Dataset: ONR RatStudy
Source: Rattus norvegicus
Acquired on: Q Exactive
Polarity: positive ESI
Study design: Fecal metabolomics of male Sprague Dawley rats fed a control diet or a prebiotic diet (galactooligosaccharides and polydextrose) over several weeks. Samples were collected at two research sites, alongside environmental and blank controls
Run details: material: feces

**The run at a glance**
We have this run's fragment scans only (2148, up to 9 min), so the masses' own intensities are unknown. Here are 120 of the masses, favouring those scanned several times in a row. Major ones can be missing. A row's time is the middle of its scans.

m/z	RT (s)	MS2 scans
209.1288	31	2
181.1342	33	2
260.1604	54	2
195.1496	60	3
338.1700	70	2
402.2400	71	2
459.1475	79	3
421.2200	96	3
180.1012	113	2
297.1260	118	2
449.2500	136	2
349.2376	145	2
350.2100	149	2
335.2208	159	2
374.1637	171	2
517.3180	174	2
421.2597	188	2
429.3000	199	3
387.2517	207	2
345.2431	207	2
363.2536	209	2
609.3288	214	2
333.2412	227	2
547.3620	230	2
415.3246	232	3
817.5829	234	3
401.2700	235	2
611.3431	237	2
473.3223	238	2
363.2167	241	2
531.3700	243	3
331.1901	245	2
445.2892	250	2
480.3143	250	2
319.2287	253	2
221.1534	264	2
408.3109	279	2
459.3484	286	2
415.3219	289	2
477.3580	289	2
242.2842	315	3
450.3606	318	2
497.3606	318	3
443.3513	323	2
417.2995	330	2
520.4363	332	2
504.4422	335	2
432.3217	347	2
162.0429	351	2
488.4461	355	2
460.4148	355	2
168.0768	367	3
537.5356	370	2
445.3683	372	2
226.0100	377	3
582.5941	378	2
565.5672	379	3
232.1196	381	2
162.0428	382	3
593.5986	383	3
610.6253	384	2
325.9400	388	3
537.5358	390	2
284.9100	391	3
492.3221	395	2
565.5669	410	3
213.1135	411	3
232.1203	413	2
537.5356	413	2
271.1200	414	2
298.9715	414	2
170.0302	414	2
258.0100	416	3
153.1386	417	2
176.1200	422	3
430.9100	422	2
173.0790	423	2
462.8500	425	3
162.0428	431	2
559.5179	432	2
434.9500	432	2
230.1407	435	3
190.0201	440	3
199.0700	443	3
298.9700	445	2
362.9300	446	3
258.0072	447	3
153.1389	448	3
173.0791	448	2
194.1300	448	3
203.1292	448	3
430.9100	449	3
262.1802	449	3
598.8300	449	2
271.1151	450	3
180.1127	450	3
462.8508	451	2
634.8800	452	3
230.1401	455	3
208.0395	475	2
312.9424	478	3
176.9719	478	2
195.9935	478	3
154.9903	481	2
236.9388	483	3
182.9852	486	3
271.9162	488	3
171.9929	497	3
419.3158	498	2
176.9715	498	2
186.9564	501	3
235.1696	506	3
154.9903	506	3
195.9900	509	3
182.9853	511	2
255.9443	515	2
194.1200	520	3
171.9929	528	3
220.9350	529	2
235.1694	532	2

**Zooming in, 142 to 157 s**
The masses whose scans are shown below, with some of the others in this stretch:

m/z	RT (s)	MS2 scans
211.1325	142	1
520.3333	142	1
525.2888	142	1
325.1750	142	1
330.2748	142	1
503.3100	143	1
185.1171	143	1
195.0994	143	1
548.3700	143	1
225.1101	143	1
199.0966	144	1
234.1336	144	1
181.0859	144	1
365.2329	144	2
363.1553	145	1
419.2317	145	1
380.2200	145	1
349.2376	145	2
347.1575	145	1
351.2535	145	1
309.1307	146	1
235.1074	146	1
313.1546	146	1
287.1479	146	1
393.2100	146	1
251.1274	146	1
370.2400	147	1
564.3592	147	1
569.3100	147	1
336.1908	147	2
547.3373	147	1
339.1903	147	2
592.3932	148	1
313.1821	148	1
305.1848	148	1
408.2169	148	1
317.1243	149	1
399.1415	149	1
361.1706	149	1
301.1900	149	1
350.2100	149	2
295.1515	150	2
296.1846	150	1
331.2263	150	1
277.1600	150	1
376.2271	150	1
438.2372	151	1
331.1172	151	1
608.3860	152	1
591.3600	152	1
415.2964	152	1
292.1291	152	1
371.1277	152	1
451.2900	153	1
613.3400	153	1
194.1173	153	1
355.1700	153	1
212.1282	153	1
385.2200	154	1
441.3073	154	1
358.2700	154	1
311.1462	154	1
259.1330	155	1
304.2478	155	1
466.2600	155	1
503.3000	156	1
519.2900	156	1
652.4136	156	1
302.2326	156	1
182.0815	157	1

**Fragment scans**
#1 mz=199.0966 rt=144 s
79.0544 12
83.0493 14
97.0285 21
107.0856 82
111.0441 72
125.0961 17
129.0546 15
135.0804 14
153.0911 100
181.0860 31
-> Composition C10H15O4+; not identified further. (p = 1.00).
Assigned peaks: 79.0544 C6H7+; 83.0493 C5H7O+; 97.0285 C5H5O2+; 107.0856 C8H11+ (C2H4O4 lost); 111.0441 C6H7O2+ (C4H8O2 lost); 125.0961 C8H13O+ (C2H2O3 lost); 129.0546 C6H9O3+ (C4H6O lost); 135.0804 C9H11O+ (CH2O2 + H2O lost); 153.0911 C9H13O2+ (CH2O2 lost); 181.0860 C10H13O3+ (H2O lost)

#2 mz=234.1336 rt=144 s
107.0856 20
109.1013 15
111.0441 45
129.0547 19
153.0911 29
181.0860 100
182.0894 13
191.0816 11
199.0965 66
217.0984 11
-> C10H20NO5+; most likely C10H16O5 as [M+NH4]+. No structure assigned. (p = 0.98).
Assigned peaks: 107.0856 C8H11+; 109.1013 C8H13+; 111.0441 C6H7O2+; 129.0547 C6H9O3+; 153.0911 C9H13O2+; 181.0860 C10H13O3+ (2 H2O + NH3 lost); 199.0965 C10H15O4+ (H2O + NH3 lost)

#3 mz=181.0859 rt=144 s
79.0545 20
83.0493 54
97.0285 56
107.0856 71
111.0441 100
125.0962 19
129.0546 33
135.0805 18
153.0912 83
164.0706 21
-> Comes out with scan 2, and together they fit one molecule, C10H16O5, as [M+NH4]+ there and [M+H-2H2O]+ here. The ion is then C10H13O3+.
Assigned peaks: 79.0545 C6H7+; 83.0493 C5H7O+ (C5H6O2 lost); 97.0285 C5H5O2+ (C5H8O lost); 107.0856 C8H11+ (C2H2O3 lost); 111.0441 C6H7O2+ (C4H6O lost); 125.0962 C8H13O+ (C2O2 lost); 129.0546 C6H9O3+ (C4H4 lost); 135.0805 C9H11O+ (CH2O2 lost); 153.0912 C9H13O2+ (CO lost)

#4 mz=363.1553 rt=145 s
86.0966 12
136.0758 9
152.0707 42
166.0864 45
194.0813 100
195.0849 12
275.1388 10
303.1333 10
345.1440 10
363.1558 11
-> C18H23N2O6+; most likely C18H22N2O6 as [M+H]+. No structure assigned. (p = 0.96).
Assigned peaks: 86.0966 C5H12N+; 136.0758 C8H10NO+; 152.0707 C8H10NO2+; 166.0864 C9H12NO2+; 194.0813 C10H12NO3+; 275.1388 C15H19N2O3+ (C3H4O3 lost); 303.1333 C16H19N2O4+ (C2H4O2 lost); 345.1440 C18H21N2O5+ (H2O lost); 363.1558 C18H23N2O6+ (precursor)

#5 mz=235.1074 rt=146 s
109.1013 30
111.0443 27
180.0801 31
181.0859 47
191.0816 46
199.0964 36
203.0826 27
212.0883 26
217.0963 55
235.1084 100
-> Composition C12H15N2O3+; not identified further. (p = 0.93).
Assigned peaks: 109.1013 C8H13+; 111.0443 C6H7O2+; 181.0859 C10H13O3+ (C2H2N2 lost); 191.0816 C10H11N2O2+ (C2H4O lost); 203.0826 C11H11N2O2+ (CH4O lost); 217.0963 C12H13N2O2+ (H2O lost); 235.1084 C12H15N2O3+ (precursor)

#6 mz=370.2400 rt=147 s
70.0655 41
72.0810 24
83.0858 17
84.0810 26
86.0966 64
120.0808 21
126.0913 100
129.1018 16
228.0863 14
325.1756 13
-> By mass alone: 120.0808 C8H10N+, 86.0966 C5H12N+, 84.0810 C5H10N+, 83.0858 C6H11+, 72.0810 C4H10N+, 70.0655 C4H8N+. Tentative formulas, best first: C23H32NO3+ 0.09. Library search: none.

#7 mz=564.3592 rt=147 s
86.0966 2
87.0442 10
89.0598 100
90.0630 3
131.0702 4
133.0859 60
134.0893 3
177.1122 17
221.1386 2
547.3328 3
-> dodecaethylene glycol, C24H50O13, [M+NH4]+, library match (level 2). SMILES OCCOCCOCCOCCOCCOCCOCCOCCOCCOCCOCCOCCO.
Assigned peaks: 87.0442 C4H7O2+; 89.0598 C4H9O2+ from *CCOCCO; 131.0702 C6H11O3+; 133.0859 C6H13O3+ from *CCOCCOCCO; 177.1122 C8H17O4+ from *CCOCCOCCOCCO; 221.1386 C10H21O5+ from *CCOCCOCCOCCOCCO; 547.3328 C24H51O13+ (NH3 lost)

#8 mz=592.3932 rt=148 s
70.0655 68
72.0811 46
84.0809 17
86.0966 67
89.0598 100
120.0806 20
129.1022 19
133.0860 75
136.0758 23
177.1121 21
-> Ion formula probably C26H58NO13+. (p = 0.72). Class: Organooxygen compounds. A better scan would help confirm this.
Assigned peaks: 89.0598 C4H9O2+; 133.0860 C6H13O3+; 177.1121 C8H17O4+

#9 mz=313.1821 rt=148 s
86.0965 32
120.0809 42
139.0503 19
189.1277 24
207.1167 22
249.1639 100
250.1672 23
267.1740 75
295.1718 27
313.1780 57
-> Neutral losses: H2O to 295.1718. By mass alone: 86.0965 C5H12N+. No formula scored well. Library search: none.

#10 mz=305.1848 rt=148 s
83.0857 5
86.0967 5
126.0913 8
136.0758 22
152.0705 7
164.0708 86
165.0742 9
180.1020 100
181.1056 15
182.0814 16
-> Ion formula probably C17H25N2O3+. A better scan would help confirm this. (p = 0.54).
Assigned peaks: 83.0857 C6H11+; 86.0967 C5H12N+; 126.0913 C7H12NO+; 136.0758 C8H10NO+; 152.0705 C8H10NO2+; 164.0708 C9H10NO2+; 180.1020 C10H14NO2+; 182.0814 C9H12NO3+

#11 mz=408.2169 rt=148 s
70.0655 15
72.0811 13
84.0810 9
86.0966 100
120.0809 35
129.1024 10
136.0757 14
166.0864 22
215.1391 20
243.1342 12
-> By mass alone: 120.0809 C8H10N+, 86.0966 C5H12N+, 84.0810 C5H10N+, 72.0811 C4H10N+, 70.0655 C4H8N+. No formula scored well. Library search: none.

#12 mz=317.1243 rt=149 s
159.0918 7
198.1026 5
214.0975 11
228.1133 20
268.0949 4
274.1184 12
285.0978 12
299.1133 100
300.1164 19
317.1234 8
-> C15H17N4O4+; most likely C15H16N4O4 as [M+H]+. No structure assigned. (p = 0.94). Class: Pteridines and derivatives.
Assigned peaks: 159.0918 C10H11N2+; 198.1026 C12H12N3+; 214.0975 C12H12N3O+; 228.1133 C13H14N3O+ (C2H3NO3 lost); 274.1184 C14H16N3O3+ (HNCO lost); 285.0978 C14H13N4O3+ (CH4O lost); 299.1133 C15H15N4O3+ (H2O lost); 317.1234 C15H17N4O4+ (precursor)

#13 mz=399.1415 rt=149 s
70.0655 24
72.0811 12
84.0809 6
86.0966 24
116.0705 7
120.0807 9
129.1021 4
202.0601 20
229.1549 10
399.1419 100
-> By mass alone: 120.0807 C8H10N+, 116.0705 C5H10NO2+, 86.0966 C5H12N+, 84.0809 C5H10N+, 72.0811 C4H10N+, 70.0655 C4H8N+. No formula scored well. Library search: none.

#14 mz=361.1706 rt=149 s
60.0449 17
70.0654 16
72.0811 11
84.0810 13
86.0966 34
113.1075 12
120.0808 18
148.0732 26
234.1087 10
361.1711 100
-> Ion formula probably C14H25N4O7+. The call may need more than this one scan. (p = 0.54).
Assigned peaks: 60.0449 C2H6NO+; 70.0654 C4H8N+; 72.0811 C4H10N+; 84.0810 C5H10N+; 86.0966 C5H12N+; 113.1075 C6H13N2+; 120.0808 C8H10N+; 234.1087 C8H16N3O5+; 361.1711 C14H25N4O7+ (precursor)

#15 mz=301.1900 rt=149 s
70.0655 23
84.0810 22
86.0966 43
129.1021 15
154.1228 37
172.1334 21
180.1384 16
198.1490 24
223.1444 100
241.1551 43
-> Neutral losses: C6H6 to 223.1444. By mass alone: 86.0966 C5H12N+, 84.0810 C5H10N+, 70.0655 C4H8N+. No formula scored well. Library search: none.

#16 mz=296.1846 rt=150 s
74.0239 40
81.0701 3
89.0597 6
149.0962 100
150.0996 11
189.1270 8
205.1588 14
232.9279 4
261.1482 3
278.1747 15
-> Composition C16H26NO4+; not identified further. (p = 0.99).
Assigned peaks: 74.0239 C2H4NO2+; 149.0962 C10H13O+; 189.1270 C13H17O+; 205.1588 C14H21O+ (C2H5NO3 lost); 278.1747 C16H24NO3+ (H2O lost)

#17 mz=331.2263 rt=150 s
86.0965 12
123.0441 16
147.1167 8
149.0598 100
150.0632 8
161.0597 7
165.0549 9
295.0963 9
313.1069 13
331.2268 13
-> By mass alone: 147.1167 C11H15+, 86.0965 C5H12N+. No formula scored well. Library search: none.

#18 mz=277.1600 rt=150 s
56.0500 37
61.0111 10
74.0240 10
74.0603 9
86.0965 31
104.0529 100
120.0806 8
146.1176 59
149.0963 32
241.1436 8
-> C12H25N2O3S+; most likely C12H24N2O3S as [M+H]+. No structure assigned. (p = 0.95). Class: Carboxylic acids and derivatives.
Assigned peaks: 56.0500 C3H6N+; 61.0111 C2H5S+; 74.0240 C2H4NO2+; 74.0603 C3H8NO+; 86.0965 C5H12N+; 104.0529 C4H10NS+; 120.0806 C8H10N+; 146.1176 C7H16NO2+; 149.0963 C10H13O+
Structure candidates for C12H24N2O3S [M+H]+, most likely first: COC(=O)C(CC(C)C)NC(=O)C(N)CCSC (in silico), p=0.18; other, p=0.82

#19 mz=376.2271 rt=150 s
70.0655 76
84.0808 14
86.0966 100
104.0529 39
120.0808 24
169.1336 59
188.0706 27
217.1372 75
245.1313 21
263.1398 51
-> By mass alone: 120.0808 C8H10N+, 86.0966 C5H12N+, 84.0808 C5H10N+, 70.0655 C4H8N+. Tentative formulas, best first: C17H34N3O4S+ 0.08. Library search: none. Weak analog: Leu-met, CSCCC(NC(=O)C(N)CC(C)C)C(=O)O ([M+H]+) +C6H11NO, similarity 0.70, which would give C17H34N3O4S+.

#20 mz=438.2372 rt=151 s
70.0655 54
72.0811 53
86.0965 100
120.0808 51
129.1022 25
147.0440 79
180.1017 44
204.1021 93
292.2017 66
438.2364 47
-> [M+H]+ of C25H31N3O4; best candidate, uncertain: Dicoumaroyl Spermidine, O=C(C=Cc1ccc(O)cc1)NCCCCNCCCNC(=O)C=Cc1ccc(O)cc1. (p = 0.65).
Assigned peaks: 70.0655 C4H8N+; 72.0811 C4H10N+; 86.0965 C5H12N+; 120.0808 C8H10N+; 129.1022 C6H13N2O+; 147.0440 C9H7O2+; 180.1017 C10H14NO2+; 204.1021 C12H14NO2+; 292.2017 C16H26N3O2+; 438.2364 C25H32N3O4+ (precursor)
Structure candidates for C25H31N3O4 [M+H]+, most likely first: Dicoumaroyl Spermidine, O=C(C=Cc1ccc(O)cc1)NCCCCNCCCNC(=O)C=Cc1ccc(O)cc1, p=0.65; O=C1CC(c2ccc(O)cc2)NCCCN(C(=O)C=Cc2ccc(O)cc2)CCCCN1, p=0.05; NCCCNCCCCN(C(=O)C=Cc1ccc(O)cc1)C(=O)C=Cc1ccc(O)cc1, p=0.03; other, p=0.27

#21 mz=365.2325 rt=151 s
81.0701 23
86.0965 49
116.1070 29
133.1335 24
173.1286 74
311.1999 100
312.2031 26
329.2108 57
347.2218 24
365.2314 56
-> Neutral losses: H2O to 347.2218, 2 H2O to 329.2108, 3 H2O to 311.1999. By mass alone: 133.1335 C6H17N2O+, 86.0965 C5H12N+, 81.0701 C6H9+. No formula scored well. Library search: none.

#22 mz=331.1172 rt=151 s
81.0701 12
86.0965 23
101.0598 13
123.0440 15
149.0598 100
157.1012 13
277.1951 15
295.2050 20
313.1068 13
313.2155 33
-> Neutral losses: H2O to 313.1068. By mass alone: 157.1012 C12H13+, 86.0965 C5H12N+, 81.0701 C6H9+. No formula scored well. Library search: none.

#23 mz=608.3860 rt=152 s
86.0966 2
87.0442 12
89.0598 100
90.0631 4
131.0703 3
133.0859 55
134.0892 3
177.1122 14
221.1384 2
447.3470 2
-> Level 3: C26H54O14 | [M+NH4]+ | HO-PEG13-OH or isomer | OCCOCCOCCOCCOCCOCCOCCOCCOCCOCCOCCOCCOCCO.
Assigned peaks: 87.0442 C4H7O2+; 89.0598 C4H9O2+; 133.0859 C6H13O3+; 177.1122 C8H17O4+; 221.1384 C10H21O5+

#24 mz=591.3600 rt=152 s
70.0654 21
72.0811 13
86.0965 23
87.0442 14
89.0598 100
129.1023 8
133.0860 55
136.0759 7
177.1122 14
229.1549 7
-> Comes out with scan 23, and together they fit one molecule, C26H54O14, as [M+NH4]+ there and [M+H]+ here. Going by this scan only: By mass alone: 89.0598 C4H9O2+, 87.0442 C4H7O2+, 86.0965 C5H12N+, 72.0811 C4H10N+, 70.0654 C4H8N+. No formula scored well. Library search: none.

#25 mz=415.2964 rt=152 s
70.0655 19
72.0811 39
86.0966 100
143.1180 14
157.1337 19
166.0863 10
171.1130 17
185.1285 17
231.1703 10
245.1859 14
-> Tentative formulas, best first: C25H39N2O3+ 0.56. The first would be C25H38N2O3 as [M+H]+. Assuming C25H39N2O3+: peaks explained: 245.1859 C12H25N2O3+, 231.1703 C11H23N2O3+, 185.1285 C9H17N2O2+, 171.1130 C8H15N2O2+, 166.0863 C9H12NO2+, 157.1337 C8H17N2O+, 143.1180 C7H15N2O+, 86.0966 C5H12N+, 72.0811 C4H10N+, 70.0655 C4H8N+. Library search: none.

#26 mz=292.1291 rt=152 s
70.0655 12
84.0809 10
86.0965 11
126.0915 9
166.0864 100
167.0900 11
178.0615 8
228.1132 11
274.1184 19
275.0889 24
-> C14H18N3O4+; most likely C14H17N3O4 as [M+H]+. No structure assigned. (p = 0.86).
Assigned peaks: 70.0655 C4H8N+; 84.0809 C5H10N+; 86.0965 C5H12N+; 126.0915 C7H12NO+; 166.0864 C9H12NO2+; 178.0615 C8H8N3O2+; 228.1132 C13H14N3O+ (CH2O2 + H2O lost); 274.1184 C14H16N3O3+ (H2O lost)

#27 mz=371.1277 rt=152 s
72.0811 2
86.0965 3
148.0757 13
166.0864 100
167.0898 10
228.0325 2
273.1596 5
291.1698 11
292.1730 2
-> Neutral losses: SO3 to 291.1698. Tentative formulas, best first: C16H23N2O6S+ 0.35. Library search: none.

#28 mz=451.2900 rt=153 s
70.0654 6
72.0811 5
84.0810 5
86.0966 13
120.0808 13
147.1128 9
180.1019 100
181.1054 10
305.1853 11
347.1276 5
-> By mass alone: 147.1128 C6H15N2O2+, 120.0808 C8H10N+, 86.0966 C5H12N+, 72.0811 C4H10N+, 70.0654 C4H8N+. No formula scored well. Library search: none.

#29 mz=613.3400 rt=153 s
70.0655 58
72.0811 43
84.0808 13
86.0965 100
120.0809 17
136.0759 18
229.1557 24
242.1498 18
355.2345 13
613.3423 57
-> Elutes with scan 23, and together they fit one molecule, C26H54O14, as [M+NH4]+ there and [M+Na]+ here. From this scan alone: By mass alone: 120.0809 C8H10N+, 86.0965 C5H12N+, 84.0808 C5H10N+, 72.0811 C4H10N+, 70.0655 C4H8N+. No formula scored well. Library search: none.

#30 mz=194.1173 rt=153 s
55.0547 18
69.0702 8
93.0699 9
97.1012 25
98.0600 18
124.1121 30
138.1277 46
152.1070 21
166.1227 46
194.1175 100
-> Composition C11H16NO2+; not identified further. (p = 0.92).
Assigned peaks: 55.0547 C4H7+; 69.0702 C5H9+; 93.0699 C7H9+; 97.1012 C7H13+ (C4H3NO2 lost); 98.0600 C5H8NO+ (C6H8O lost); 124.1121 C8H14N+ (C3H2O2 lost); 138.1277 C9H16N+ (C2O2 lost); 152.1070 C9H14NO+ (C2H2O lost); 166.1227 C10H16NO+ (CO lost); 194.1175 C11H16NO2+ (precursor)

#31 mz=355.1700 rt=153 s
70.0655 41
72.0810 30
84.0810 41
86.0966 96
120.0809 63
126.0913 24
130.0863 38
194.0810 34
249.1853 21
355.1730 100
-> By mass alone: 120.0809 C8H10N+, 86.0966 C5H12N+, 84.0810 C5H10N+, 72.0810 C4H10N+, 70.0655 C4H8N+. Tentative formulas, best first: C13H27N2O9+ 0.47. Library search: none.

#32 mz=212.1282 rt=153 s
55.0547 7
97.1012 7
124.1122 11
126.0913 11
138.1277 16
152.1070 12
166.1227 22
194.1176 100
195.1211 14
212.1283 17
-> Composition C11H18NO3+; not identified further. (p = 1.00).
Assigned peaks: 55.0547 C4H7+; 97.1012 C7H13+; 124.1122 C8H14N+ (C3H4O3 lost); 126.0913 C7H12NO+ (C4H6O2 lost); 138.1277 C9H16N+ (C2H2O3 lost); 152.1070 C9H14NO+ (C2H4O2 lost); 166.1227 C10H16NO+ (CH2O2 lost); 194.1176 C11H16NO2+ (H2O lost); 212.1283 C11H18NO3+ (precursor)

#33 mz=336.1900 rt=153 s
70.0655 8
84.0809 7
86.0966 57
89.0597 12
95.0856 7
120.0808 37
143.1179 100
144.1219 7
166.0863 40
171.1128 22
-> [M+H]+ of C17H25N3O4; a weak lead is Gly-Leu-Phe, CC(C)CC(NC(=O)CN)C(=O)NC(Cc1ccccc1)C(=O)O or something close to it. (p = 0.51).
Assigned peaks: 70.0655 C4H8N+; 84.0809 C5H10N+; 86.0966 C5H12N+; 95.0856 C7H11+; 120.0808 C8H10N+; 143.1179 C7H15N2O+; 166.0863 C9H12NO2+; 171.1128 C8H15N2O2+
Structure candidates for C17H25N3O4 [M+H]+, most likely first: Gly-Leu-Phe, CC(C)CC(NC(=O)CN)C(=O)NC(Cc1ccccc1)C(=O)O, p=0.12; Gly-Ile-Phe, CCC(C)C(NC(=O)CN)C(=O)NC(Cc1ccccc1)C(=O)O, p=0.04; other, p=0.84

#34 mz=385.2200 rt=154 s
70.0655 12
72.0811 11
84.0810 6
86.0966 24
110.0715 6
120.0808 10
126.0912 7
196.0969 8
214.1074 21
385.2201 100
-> By mass alone: 120.0808 C8H10N+, 86.0966 C5H12N+, 84.0810 C5H10N+, 72.0811 C4H10N+, 70.0655 C4H8N+. No formula scored well. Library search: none.

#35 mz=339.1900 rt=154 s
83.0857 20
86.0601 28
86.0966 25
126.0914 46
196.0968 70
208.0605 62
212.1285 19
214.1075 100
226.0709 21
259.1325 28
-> Tentative formulas, best first: C17H27N2O5+ 0.61. Assuming C17H27N2O5+: assigned product ions: 259.1325 C16H19O3+, 226.0709 C10H12NO5+, 214.1075 C10H16NO4+, 212.1285 C11H18NO3+, 208.0605 C10H10NO4+, 196.0968 C10H14NO3+, 126.0914 C7H12NO+, 86.0966 C5H12N+, 86.0601 C4H8NO+, 83.0857 C6H11+. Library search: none.

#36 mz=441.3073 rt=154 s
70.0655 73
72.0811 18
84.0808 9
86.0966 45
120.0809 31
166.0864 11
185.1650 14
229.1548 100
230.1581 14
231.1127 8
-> C22H41N4O5+; most likely C22H40N4O5 as [M+H]+. No structure assigned. (p = 0.99).
Assigned peaks: 70.0655 C4H8N+; 72.0811 C4H10N+; 84.0808 C5H10N+; 86.0966 C5H12N+; 120.0809 C8H10N+; 166.0864 C9H12NO2+; 185.1650 C10H21N2O+; 229.1548 C11H21N2O3+; 231.1127 C13H15N2O2+

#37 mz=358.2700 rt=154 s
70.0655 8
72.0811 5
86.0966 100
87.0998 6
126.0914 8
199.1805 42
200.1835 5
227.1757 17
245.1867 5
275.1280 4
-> C18H36N3O4+; most likely C18H35N3O4 as [M+H]+. No structure assigned. (p = 0.97).
Assigned peaks: 70.0655 C4H8N+; 72.0811 C4H10N+; 86.0966 C5H12N+; 126.0914 C7H12NO+; 199.1805 C11H23N2O+; 227.1757 C12H23N2O2+; 245.1867 C12H25N2O3+
Structure candidates for C18H35N3O4 [M+H]+, most likely first: Leu-leu-leu, CC(C)CC(N)C(=O)NC(CC(C)C)C(=O)NC(CC(C)C)C(=O)O, p=0.15; Ile-Ile-Ile, CCC(C)C(N)C(=O)NC(C(=O)NC(C(=O)O)C(C)CC)C(C)CC, p=0.04; other, p=0.81

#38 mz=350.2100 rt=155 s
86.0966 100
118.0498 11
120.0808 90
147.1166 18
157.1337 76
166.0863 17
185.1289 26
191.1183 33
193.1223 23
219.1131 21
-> C18H28N3O4+; most likely C18H27N3O4 as [M+H]+. No structure assigned. (p = 0.97). Class: Polypeptides.
Assigned peaks: 86.0966 C5H12N+; 118.0498 C4H8NO3+; 120.0808 C8H10N+; 147.1166 C11H15+; 157.1337 C8H17N2O+; 166.0863 C9H12NO2+; 185.1289 C9H17N2O2+; 191.1183 C11H15N2O+; 193.1223 C12H17O2+; 219.1131 C12H15N2O2+
Structure candidates for C18H27N3O4 [M+H]+, most likely first: Ala-Ile-Phe, CCC(C)C(NC(=O)C(C)N)C(=O)NC(Cc1ccccc1)C(=O)O, p=0.08; Leu-Ala-Phe, CC(C)CC(N)C(=O)NC(C)C(=O)NC(Cc1ccccc1)C(=O)O, p=0.05; other, p=0.87

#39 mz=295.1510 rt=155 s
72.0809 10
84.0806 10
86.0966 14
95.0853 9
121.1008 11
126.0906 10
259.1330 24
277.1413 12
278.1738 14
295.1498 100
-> Neutral losses: H2O to 277.1413. By mass alone: 121.1008 C9H13+, 95.0853 C7H11+, 86.0966 C5H12N+, 84.0806 C5H10N+, 72.0809 C4H10N+. No formula scored well. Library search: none.

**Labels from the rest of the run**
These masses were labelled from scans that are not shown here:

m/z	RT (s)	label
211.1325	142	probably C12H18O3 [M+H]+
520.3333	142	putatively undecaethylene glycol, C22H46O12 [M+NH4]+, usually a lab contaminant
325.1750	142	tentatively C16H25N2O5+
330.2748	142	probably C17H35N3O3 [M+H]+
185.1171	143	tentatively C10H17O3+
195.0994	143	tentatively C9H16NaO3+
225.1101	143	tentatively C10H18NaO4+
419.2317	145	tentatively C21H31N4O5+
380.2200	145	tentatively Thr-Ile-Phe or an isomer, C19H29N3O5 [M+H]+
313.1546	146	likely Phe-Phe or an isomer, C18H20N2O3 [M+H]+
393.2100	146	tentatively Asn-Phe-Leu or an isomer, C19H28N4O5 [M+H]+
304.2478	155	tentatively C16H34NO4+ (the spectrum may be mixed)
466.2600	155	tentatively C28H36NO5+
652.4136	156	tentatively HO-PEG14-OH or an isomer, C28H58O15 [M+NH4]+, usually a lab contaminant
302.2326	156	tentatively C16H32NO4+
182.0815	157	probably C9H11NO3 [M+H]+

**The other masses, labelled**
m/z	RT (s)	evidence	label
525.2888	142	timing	probably [M+Na]+ of the molecule that gives 520.3333 (putatively undecaethylene glycol), usually a lab contaminant
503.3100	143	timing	probably [M+H]+ of the molecule that gives 520.3333 (putatively undecaethylene glycol), usually a lab contaminant
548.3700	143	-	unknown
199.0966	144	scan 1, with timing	probably [M+H-H2O]+ of the molecule that gives 234.1336 (C10H16O5)
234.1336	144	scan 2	probably C10H16O5 [M+NH4]+
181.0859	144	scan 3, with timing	probably [M+H-2H2O]+ of the molecule that gives 234.1336 (C10H16O5)
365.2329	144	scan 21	unknown
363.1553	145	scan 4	probably C18H22N2O6 [M+H]+
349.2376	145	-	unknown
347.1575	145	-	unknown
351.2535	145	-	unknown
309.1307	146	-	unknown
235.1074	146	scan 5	C12H15N2O3+
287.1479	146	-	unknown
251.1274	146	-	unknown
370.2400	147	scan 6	unknown
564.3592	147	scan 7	putatively dodecaethylene glycol, C24H50O13 [M+NH4]+, usually a lab contaminant
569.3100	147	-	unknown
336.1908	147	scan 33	tentatively Gly-Leu-Phe or an isomer, C17H25N3O4 [M+H]+
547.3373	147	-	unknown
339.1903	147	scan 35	unknown
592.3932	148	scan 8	tentatively C26H58NO13+
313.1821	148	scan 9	unknown
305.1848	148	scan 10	tentatively C17H25N2O3+
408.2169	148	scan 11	unknown
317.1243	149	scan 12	probably C15H16N4O4 [M+H]+
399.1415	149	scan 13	unknown
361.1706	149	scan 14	tentatively C14H25N4O7+
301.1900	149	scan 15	unknown
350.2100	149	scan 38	probably C18H27N3O4 [M+H]+
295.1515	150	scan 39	unknown
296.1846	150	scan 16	C16H26NO4+
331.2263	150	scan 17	unknown
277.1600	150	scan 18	probably C12H24N2O3S [M+H]+
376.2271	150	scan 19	unknown
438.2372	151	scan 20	tentatively Dicoumaroyl Spermidine, C25H31N3O4 [M+H]+
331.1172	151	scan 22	unknown
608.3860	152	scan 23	tentatively HO-PEG13-OH or an isomer, C26H54O14 [M+NH4]+, usually a lab contaminant
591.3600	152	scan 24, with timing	probably [M+H]+ of the molecule that gives 608.3860 (tentatively HO-PEG13-OH or an isomer), usually a lab contaminant
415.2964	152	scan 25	unknown
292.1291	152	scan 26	probably C14H17N3O4 [M+H]+
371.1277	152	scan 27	unknown
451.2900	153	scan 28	unknown
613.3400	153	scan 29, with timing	probably [M+Na]+ of the molecule that gives 608.3860 (tentatively HO-PEG13-OH or an isomer), usually a lab contaminant
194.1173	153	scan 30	C11H16NO2+
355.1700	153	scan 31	unknown
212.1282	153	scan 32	C11H18NO3+
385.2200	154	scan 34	unknown
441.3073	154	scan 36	probably C22H40N4O5 [M+H]+
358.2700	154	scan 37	probably C18H35N3O4 [M+H]+
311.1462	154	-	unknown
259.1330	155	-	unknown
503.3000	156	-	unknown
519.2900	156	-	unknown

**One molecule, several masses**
- At 142 s, 3 masses probably come from one molecule, putatively undecaethylene glycol (C22H46O12), usually a lab contaminant: 520.3333 [M+NH4]+, 503.3100 [M+H]+ and 525.2888 [M+Na]+.
- At 144 s, 3 masses probably come from one molecule, C10H16O5: 234.1336 [M+NH4]+, 199.0966 [M+H-H2O]+ and 181.0859 [M+H-2H2O]+.
- At 152 s, 3 masses probably come from one molecule, tentatively HO-PEG13-OH or an isomer (C26H54O14), usually a lab contaminant: 608.3860 [M+NH4]+, 591.3600 [M+H]+ and 613.3400 [M+Na]+.